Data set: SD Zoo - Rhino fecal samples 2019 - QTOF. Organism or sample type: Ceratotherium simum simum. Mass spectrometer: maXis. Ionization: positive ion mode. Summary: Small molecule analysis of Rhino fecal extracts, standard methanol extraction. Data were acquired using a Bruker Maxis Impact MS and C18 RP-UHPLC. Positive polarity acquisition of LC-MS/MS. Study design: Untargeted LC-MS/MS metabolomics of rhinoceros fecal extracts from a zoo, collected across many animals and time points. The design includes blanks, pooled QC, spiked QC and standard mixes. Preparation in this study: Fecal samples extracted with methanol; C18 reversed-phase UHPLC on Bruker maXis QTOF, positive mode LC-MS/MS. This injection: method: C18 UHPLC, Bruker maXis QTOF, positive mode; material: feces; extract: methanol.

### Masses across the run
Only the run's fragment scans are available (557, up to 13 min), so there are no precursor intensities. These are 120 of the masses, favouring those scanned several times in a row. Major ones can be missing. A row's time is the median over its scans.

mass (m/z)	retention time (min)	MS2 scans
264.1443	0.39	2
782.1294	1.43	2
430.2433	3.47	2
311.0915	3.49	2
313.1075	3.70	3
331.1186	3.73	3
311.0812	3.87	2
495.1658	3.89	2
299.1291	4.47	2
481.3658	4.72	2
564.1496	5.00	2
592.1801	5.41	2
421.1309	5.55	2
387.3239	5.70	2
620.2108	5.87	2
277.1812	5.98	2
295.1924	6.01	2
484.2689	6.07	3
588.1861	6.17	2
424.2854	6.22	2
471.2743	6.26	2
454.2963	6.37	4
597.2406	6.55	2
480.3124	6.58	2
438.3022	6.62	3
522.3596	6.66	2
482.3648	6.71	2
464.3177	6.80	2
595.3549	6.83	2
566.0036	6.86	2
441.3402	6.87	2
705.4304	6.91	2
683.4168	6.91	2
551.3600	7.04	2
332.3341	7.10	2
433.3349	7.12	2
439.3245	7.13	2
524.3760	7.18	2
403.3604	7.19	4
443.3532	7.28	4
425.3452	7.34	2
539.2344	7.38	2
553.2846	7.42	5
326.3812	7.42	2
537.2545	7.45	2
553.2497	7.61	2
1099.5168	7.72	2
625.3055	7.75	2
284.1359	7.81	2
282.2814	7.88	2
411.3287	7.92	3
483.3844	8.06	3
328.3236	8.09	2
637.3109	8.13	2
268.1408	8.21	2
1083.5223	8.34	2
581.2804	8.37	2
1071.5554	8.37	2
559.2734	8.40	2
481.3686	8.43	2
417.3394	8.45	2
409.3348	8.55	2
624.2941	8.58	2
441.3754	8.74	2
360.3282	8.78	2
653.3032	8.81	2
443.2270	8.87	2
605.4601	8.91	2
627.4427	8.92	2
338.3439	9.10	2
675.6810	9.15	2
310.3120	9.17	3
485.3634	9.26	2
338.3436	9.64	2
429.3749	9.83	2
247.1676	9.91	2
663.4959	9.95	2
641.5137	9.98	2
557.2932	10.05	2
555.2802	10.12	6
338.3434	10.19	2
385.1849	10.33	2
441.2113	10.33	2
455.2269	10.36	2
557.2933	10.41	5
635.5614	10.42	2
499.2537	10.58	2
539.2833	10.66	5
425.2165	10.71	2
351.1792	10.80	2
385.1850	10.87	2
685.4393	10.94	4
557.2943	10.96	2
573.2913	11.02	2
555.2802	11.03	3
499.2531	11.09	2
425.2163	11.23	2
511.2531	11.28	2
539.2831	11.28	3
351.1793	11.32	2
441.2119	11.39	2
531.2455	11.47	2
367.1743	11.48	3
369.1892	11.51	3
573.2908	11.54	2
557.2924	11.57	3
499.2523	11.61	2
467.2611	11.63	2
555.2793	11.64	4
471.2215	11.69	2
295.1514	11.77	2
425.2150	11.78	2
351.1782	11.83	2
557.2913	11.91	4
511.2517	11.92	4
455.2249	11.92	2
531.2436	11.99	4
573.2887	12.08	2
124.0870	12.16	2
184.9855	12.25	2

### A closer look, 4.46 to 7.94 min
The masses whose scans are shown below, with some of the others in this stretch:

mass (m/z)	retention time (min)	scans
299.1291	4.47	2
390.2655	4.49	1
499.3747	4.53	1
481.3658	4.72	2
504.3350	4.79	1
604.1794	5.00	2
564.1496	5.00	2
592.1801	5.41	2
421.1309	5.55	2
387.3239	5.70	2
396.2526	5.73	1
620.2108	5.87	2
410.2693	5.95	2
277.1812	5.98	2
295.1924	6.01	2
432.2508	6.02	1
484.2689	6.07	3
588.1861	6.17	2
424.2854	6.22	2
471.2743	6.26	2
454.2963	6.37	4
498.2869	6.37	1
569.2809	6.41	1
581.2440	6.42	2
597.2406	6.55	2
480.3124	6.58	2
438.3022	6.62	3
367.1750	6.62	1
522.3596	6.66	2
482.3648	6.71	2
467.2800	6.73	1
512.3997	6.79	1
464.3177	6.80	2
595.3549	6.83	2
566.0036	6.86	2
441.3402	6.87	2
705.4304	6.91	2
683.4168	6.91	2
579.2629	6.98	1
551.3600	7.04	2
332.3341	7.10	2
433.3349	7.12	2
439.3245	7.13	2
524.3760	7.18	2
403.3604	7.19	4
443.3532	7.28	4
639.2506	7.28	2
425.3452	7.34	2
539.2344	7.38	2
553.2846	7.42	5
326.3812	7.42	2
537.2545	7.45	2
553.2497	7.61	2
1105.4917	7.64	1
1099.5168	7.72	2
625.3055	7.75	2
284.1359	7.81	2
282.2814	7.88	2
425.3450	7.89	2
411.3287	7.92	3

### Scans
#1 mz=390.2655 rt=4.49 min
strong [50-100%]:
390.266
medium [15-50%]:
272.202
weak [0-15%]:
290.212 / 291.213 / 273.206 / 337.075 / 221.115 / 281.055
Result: Ion C23H36NO4+, likely [M+H]+ of C23H35NO4; structure open.
Assigned peaks: m/z 272.202 C18H26NO+; m/z 290.212 C18H28NO2+; m/z 390.266 C23H36NO4+ (precursor)

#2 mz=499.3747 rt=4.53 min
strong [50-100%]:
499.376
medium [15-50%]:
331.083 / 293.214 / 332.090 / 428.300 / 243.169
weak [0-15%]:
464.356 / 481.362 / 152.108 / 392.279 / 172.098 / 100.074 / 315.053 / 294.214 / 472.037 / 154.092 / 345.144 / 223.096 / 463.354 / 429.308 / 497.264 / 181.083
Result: Best ion formula, uncertain: C27H51N2O6+. A better scan would help confirm this.

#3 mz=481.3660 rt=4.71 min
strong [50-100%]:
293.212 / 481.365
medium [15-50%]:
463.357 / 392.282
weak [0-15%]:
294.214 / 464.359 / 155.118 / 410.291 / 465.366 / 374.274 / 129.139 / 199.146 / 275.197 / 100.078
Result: Best ion formula, uncertain: C27H49N2O5+.
Assigned peaks: m/z 129.139 C7H17N2+; m/z 155.118 C8H15N2O+; m/z 392.282 C23H38NO4+ (C4H11NO lost); m/z 410.291 C23H40NO5+ (C4H9N lost); m/z 463.357 C27H47N2O4+ (H2O lost); m/z 481.365 C27H49N2O5+ (precursor)

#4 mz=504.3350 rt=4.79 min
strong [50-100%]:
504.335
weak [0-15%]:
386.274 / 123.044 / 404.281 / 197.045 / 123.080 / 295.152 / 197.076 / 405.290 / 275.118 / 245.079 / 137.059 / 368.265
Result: Best ion formula, uncertain: C27H47NNaO6+. A better scan would help confirm this.
Assigned peaks: m/z 245.079 C12H14NaO4+; m/z 295.152 C14H24NaO5+; m/z 368.265 C24H34NO2+; m/z 386.274 C24H36NO3+; m/z 504.335 C27H47NNaO6+ (precursor)

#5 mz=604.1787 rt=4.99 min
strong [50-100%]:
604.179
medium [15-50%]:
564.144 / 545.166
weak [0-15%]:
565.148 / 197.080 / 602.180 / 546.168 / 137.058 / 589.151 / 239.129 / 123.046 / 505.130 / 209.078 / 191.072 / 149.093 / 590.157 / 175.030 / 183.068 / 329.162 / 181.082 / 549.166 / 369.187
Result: Best ion formula, uncertain: C29H24F6N5O3+. A better scan would help confirm this.
Ranked candidates for C29H23F6N5O3 [M+H]+: Atogepant, CC1C(c2c(F)ccc(F)c2F)CC(NC(=O)c2cnc3c(c2)CC2(C3)C(=O)Nc3ncccc32)C(=O)N1CC(F)(F)F 0.20; none of these 0.80
Assigned peaks: m/z 149.093 C5H13N2O3+; m/z 549.166 C28H23F6N2O3+ (CHN3 lost); m/z 564.144 C26H20F6N5O3+ (C3H4 lost); m/z 604.179 C29H24F6N5O3+ (precursor)

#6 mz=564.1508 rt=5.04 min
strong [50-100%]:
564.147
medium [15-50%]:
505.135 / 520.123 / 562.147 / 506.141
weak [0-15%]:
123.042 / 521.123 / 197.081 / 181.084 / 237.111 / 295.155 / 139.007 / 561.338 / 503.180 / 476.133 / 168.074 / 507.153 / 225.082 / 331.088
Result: Best ion formula, uncertain: C29H26NO11+. This ion alone may not settle the call.
Assigned peaks: m/z 476.133 C26H22NO8+ (C3H4O3 lost); m/z 520.123 C27H22NO10+ (C2H4O lost); m/z 564.147 C29H26NO11+ (precursor)

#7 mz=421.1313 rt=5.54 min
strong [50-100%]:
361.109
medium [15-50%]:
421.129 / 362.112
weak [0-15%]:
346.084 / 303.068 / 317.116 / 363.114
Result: Ion C24H21O7+, likely [M+H]+ of C24H20O7; structure open.
Ranked candidates for C24H20O7 [M+H]+: COc1cc2c(c3oc(-c4ccccc4)cc(=O)c13)C(=CC(C)(C)OC(C)=O)C(=O)O2 0.13; Glabratephrin, CC(=O)OC1C(C)(C)OC(=O)C12COc1ccc3c(=O)cc(-c4ccccc4)oc3c12 0.06; none of these 0.81
Assigned peaks: m/z 303.068 C19H11O4+; m/z 317.116 C21H17O3+; m/z 361.109 C22H17O5+ (C2H4O2 lost); m/z 421.129 C24H21O7+ (precursor)

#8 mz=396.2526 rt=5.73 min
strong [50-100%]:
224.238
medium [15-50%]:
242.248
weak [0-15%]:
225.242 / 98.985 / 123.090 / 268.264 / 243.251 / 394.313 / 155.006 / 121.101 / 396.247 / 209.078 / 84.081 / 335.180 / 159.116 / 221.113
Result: Ion C18H39NO6P+, likely [M+H]+ of C18H38NO6P; structure open.
Assigned peaks: m/z 98.985 H4O4P+; m/z 121.101 C9H13+; m/z 224.238 C15H30N+; m/z 242.248 C15H32NO+; m/z 268.264 C17H34NO+

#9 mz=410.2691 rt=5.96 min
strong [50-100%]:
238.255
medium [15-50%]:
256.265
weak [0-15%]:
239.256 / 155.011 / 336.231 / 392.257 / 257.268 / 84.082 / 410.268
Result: [M+H]+ of LPE O-14:1, C19H40NO6P.
Assigned peaks: m/z 155.011 C3H8O5P+; m/z 238.255 C16H32N+; m/z 256.265 C16H34NO+; m/z 336.231 C16H35NO4P+ (C3H6O2 lost); m/z 410.268 C19H41NO6P+ (precursor)

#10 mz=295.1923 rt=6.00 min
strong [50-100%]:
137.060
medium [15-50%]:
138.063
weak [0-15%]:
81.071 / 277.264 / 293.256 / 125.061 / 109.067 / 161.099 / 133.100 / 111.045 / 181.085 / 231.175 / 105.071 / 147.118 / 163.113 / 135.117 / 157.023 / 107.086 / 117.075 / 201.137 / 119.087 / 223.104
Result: Ion C17H27O4+, likely [M+H]+ of C17H26O4; structure open.
Assigned peaks: m/z 81.071 C6H9+; m/z 105.071 C8H9+; m/z 109.067 C7H9O+; m/z 111.045 C6H7O2+; m/z 125.061 C7H9O2+; m/z 133.100 C10H13+; m/z 135.117 C10H15+; m/z 147.118 C11H15+; m/z 161.099 C11H13O+; m/z 163.113 C11H15O+; m/z 231.175 C16H23O+ (CH2O2 + H2O lost)

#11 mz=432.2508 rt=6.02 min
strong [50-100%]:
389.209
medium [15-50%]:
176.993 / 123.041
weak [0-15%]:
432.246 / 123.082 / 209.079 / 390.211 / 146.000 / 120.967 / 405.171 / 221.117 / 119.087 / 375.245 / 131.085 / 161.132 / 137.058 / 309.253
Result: Appears at about the same time as scan 9, and together they fit one molecule, C19H40NO6P, as [M+H]+ there and [M+Na]+ here. Probably LPE O-14:1, C19H40NO6P, as [M+Na]+.
Assigned peaks: m/z 119.087 C9H11+; m/z 123.082 C8H11O+; m/z 176.993 C3H7NaO5P+; m/z 389.209 C17H35NaO6P+ (C2H5N lost)

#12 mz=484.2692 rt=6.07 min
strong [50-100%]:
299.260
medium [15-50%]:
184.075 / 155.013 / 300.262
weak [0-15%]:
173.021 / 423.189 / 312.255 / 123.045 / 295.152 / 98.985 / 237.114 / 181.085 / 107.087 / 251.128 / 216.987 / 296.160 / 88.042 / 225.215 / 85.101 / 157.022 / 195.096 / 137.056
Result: Tentatively the lipid LPS 15:0 (C21H42NO9P, [M+H]+).
Assigned peaks: m/z 85.101 C6H13+; m/z 88.042 C3H6NO2+; m/z 98.985 H4O4P+; m/z 107.087 C8H11+; m/z 173.021 C3H10O6P+; m/z 251.128 C14H19O4+; m/z 299.260 C18H35O3+; m/z 312.255 C18H34NO3+

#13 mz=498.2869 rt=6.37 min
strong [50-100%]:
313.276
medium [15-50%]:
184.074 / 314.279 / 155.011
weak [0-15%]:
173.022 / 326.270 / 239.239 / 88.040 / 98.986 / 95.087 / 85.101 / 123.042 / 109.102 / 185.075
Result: Tentatively the lipid LPS 16:0 (C22H44NO9P, [M+H]+).
Assigned peaks: m/z 85.101 C6H13+; m/z 88.040 C3H6NO2+; m/z 95.087 C7H11+; m/z 98.986 H4O4P+; m/z 155.011 C3H8O5P+; m/z 173.022 C3H10O6P+; m/z 184.074 C5H15NO4P+; m/z 239.239 C16H31O+; m/z 313.276 C19H37O3+; m/z 326.270 C19H36NO3+

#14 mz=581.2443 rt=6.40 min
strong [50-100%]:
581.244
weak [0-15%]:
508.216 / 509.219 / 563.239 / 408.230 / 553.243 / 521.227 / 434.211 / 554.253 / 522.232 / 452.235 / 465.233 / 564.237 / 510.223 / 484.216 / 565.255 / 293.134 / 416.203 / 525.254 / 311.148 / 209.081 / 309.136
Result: Best ion formula, uncertain: C33H33N4O6+. A better scan would help confirm this.
Ranked candidates for C33H32N4O6 [M+H]+: CCC1=C(C)c2cc3nc(cc4[nH]c(c5c6[nH]c(cc1n2)c(C)c6OC(=O)C5=O)C(CCC(=O)O)C4C)C(C)=C3C1CO1 (in silico) 0.07; CCC1=C(C)c2cc3nc(cc4[nH]c(c5c6[nH]c(cc1n2)c(C)c6C(=O)OC5=O)C(CCC(=O)O)C4C)C(C)=C3C(C)=O 0.04; C=CC1=C(C)c2nc1cc1nc(cc3[nH]c(cc4[nH]c(c(C)c4CCC(=O)O)c2C(=O)O)c(C(=O)O)c3C)C(CC)=C1C 0.03; none of these 0.86
Assigned peaks: m/z 293.134 C23H17+; m/z 452.235 C29H30N3O2+; m/z 484.216 C30H30NO5+ (C3H3N3O lost); m/z 508.216 C32H30NO5+ (CH3N3O lost); m/z 509.219 C30H29N4O4+ (C3H4O2 lost); m/z 521.227 C31H29N4O4+ (C2H4O2 lost); m/z 525.254 C31H33N4O4+ (C2O2 lost); m/z 553.243 C32H33N4O5+ (CO lost); m/z 563.239 C33H31N4O5+ (H2O lost); m/z 581.244 C33H33N4O6+ (precursor)

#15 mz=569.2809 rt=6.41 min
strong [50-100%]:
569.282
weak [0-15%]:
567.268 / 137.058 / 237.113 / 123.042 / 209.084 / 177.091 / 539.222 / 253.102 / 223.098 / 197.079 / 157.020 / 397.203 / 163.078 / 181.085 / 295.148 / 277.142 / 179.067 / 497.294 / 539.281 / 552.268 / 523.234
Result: Best ion formula, uncertain: C33H37N4O5+. A better scan would help confirm this.
Ranked candidates for C33H36N4O5 [M+H]+: C=CC1C2=Cc3[nH]c(c(CCC(=O)O)c3C)C=c3[nH]c(c(C)c3CCC(=O)O)=Cc3[nH]c(c(=CO)c3C)=CC(=C1C)N2 0.18; C=Cc1c2[nH]c(c1C)C=C1NC(Cc3[nH]c(c(CCC(=O)O)c3C)C=c3[nH]c(c(C)c3CCC(=O)O)=C2)C(C)=C1C=O 0.07; CCC1(C)C(=O)c2cc3[nH]c(cc4nc(c5c6[nH]c(cc1n2)c(C)c6C(=O)C5)C(CCC(=O)OC)C4C)c(C)c3CO 0.04; C=Cc1c2[nH]c(c1C)C=c1[nH]c(c(CCC(=O)O)c1C)=Cc1[nH]c(c(C)c1CCC(=O)O)C=c1[nH]c(c(C)c1CO)=C2 0.03; C=CC1=C(C)C2NC1=Cc1[nH]c(c(CCC(=O)O)c1C)C=c1[nH]c(c(C)c1CCC(=O)O)=Cc1[nH]c(c(C=C)c1C)O2 0.03; none of these 0.65
Assigned peaks: m/z 177.091 C11H13O2+; m/z 253.102 C20H13+; m/z 277.142 C16H21O4+; m/z 497.294 C31H37N4O2+ (C2O3 lost); m/z 523.234 C31H31N4O4+ (C2H6O lost); m/z 569.282 C33H37N4O5+ (precursor)

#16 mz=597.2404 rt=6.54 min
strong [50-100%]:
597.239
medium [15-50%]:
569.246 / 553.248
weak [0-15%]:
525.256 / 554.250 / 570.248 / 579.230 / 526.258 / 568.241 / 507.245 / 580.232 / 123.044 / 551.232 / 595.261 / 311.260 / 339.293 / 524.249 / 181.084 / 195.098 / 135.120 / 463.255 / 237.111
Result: Mass differences fit H2O to 579.230, CO to 569.246, CO2 to 553.248, CH2O2 to 551.232. Formula: undetermined. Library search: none.

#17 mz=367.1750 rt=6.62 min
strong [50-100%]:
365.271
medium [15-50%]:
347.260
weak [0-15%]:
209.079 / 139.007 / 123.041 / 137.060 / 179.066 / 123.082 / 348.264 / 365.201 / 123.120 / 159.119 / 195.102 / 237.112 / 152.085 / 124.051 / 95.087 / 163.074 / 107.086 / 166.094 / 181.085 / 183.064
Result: Best ion formula, uncertain: C17H28NaO7+. This spectrum alone may not be enough to confirm it. Some main peaks are unassigned, so the spectrum may be mixed.

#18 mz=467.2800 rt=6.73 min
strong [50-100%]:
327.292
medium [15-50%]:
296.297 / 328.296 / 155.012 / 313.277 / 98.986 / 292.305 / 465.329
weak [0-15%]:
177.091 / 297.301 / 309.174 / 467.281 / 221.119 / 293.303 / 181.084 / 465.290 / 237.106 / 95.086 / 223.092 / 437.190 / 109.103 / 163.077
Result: Best ion formula, uncertain: C22H44O8P+. This ion alone may not settle the call.
Assigned peaks: m/z 95.086 C7H11+; m/z 98.986 H4O4P+; m/z 109.103 C8H13+; m/z 163.077 C10H11O2+; m/z 177.091 C11H13O2+; m/z 221.119 C13H17O3+; m/z 313.277 C19H37O3+; m/z 327.292 C20H39O3+; m/z 467.281 C22H44O8P+ (precursor)

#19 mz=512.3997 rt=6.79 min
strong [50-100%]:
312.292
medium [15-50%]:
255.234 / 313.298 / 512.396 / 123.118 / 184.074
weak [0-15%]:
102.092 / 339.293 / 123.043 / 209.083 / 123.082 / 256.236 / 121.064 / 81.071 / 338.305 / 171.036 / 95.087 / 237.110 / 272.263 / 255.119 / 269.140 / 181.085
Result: Candidate ion formulas, none certain: C29H54NO6+ 0.54. Under C29H54NO6+: assigned ions: 339.293 C21H39O3+, 338.305 C21H40NO2+, 312.292 C19H38NO2+, 272.263 C16H34NO2+, 269.140 C14H21O5+, 255.234 C16H31O2+, 123.118 C9H15+, 123.082 C8H11O+, 121.064 C8H9O+, 95.087 C7H11+, 81.071 C6H9+. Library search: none.

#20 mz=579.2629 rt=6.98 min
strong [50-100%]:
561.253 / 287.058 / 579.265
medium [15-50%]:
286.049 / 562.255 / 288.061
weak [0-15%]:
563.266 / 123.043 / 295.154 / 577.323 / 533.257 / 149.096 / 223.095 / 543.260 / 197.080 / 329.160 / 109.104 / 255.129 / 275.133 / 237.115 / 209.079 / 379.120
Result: Mass differences fit H2O to 561.253. Low-mass fragments fit 109.104 C8H13+. Candidate ion formulas, none certain: C34H35N4O5+ 0.27; C28H44NaO9S+ 0.10. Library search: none.

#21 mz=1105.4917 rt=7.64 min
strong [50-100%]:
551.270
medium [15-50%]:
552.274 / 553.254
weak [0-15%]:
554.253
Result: Best ion formula, uncertain: C64H65N8O10+. This ion alone may not settle the call. Some main peaks are unassigned, so the spectrum may be mixed.

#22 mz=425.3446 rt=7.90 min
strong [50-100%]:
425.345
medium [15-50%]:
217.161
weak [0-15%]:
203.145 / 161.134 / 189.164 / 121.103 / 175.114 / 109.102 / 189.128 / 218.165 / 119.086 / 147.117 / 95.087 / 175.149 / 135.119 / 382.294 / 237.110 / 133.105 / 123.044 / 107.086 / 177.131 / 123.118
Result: Ion C29H45O2+, likely [M+H]+ of C29H44O2; structure open.
Ranked candidates for C29H44O2 [M+H]+: CC1(C)CCC2=C(C1)C1=CCC3C4(C)CCC(O)C(C)(C)C4CCC3(C)C1(C)CC2=O 0.16; CC(C)C1CCC2=C1C1=CCC3C4(C)CCC(O)C(C)(C)C4CCC3(C)C1(C)CC2=O 0.06; CC1CC(=O)C2=C(C3=CCC4C5(C)CCC(O)C(C)(C)C5CCC4(C)C3(C)CC2)C1C 0.05; none of these 0.73
Assigned peaks: m/z 95.087 C7H11+; m/z 107.086 C8H11+; m/z 109.102 C8H13+; m/z 119.086 C9H11+; m/z 121.103 C9H13+; m/z 123.118 C9H15+; m/z 135.119 C10H15+; m/z 147.117 C11H15+; m/z 161.134 C12H17+; m/z 175.114 C12H15O+; m/z 175.149 C13H19+; m/z 189.128 C13H17O+; m/z 189.164 C14H21+; m/z 203.145 C14H19O+; m/z 217.161 C15H21O+; m/z 425.345 C29H45O2+ (precursor)

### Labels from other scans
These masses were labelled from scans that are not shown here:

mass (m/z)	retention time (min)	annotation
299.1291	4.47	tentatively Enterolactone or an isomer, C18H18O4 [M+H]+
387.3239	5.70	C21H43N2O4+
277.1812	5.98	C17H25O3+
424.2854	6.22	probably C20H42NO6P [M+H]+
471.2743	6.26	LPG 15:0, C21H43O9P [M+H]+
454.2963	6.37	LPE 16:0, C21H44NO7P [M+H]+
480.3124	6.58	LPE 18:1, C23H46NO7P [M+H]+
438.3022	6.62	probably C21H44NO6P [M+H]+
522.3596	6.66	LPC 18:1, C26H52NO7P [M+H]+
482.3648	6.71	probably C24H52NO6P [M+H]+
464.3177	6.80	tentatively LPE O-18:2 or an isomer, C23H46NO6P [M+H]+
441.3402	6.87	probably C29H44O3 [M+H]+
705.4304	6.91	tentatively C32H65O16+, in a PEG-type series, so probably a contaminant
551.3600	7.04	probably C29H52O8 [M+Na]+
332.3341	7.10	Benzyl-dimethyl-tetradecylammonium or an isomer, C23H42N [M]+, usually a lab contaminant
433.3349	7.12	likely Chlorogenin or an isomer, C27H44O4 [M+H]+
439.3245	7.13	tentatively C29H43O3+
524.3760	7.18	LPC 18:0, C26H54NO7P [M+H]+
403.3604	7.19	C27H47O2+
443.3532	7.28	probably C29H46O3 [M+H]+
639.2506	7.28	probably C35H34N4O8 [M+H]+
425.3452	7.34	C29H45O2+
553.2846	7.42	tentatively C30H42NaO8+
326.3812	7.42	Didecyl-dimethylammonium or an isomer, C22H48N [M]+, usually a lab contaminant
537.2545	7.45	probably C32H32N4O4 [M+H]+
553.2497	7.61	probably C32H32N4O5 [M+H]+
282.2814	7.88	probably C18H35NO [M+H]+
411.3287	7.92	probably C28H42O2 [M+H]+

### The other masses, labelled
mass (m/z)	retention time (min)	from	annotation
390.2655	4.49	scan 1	probably C23H35NO4 [M+H]+
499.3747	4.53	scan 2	tentatively C27H51N2O6+
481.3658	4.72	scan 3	tentatively C27H49N2O5+
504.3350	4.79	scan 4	tentatively C27H47NNaO6+
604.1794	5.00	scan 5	tentatively C29H24F6N5O3+
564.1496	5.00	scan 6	tentatively C29H26NO11+
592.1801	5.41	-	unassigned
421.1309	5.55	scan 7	probably C24H20O7 [M+H]+
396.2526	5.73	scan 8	probably C18H38NO6P [M+H]+
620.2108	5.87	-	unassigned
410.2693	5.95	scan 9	LPE O-14:1, C19H40NO6P [M+H]+
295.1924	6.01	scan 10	probably C17H26O4 [M+H]+
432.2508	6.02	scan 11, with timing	probably [M+Na]+ of the molecule that gives 410.2693 (LPE O-14:1)
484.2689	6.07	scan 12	tentatively LPS 15:0, C21H42NO9P [M+H]+
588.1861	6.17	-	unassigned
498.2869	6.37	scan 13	tentatively LPS 16:0, C22H44NO9P [M+H]+
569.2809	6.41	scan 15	tentatively C33H37N4O5+
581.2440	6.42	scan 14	tentatively C33H33N4O6+
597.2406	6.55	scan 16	unassigned
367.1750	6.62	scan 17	tentatively C17H28NaO7+ (the spectrum may be mixed)
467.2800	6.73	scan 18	tentatively C22H44O8P+
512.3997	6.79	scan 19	unassigned
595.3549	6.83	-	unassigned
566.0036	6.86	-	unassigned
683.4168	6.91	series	probably an ethoxylated polymer, in a series 44.026 Da apart in neutral mass
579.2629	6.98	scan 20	unassigned
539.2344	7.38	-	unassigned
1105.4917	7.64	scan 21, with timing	probably [2M+H]+ of the molecule that gives 553.2497 (C32H32N4O5)
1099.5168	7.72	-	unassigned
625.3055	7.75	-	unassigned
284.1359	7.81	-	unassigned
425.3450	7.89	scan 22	probably C29H44O2 [M+H]+

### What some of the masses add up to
- At 5.95 min, 2 masses probably come from one molecule, LPE O-14:1 (C19H40NO6P): 410.2693 [M+H]+ and 432.2508 [M+Na]+.
- At 7.61 min, 2 masses probably come from one molecule, C32H32N4O5: 553.2497 [M+H]+ and 1105.4917 [2M+H]+.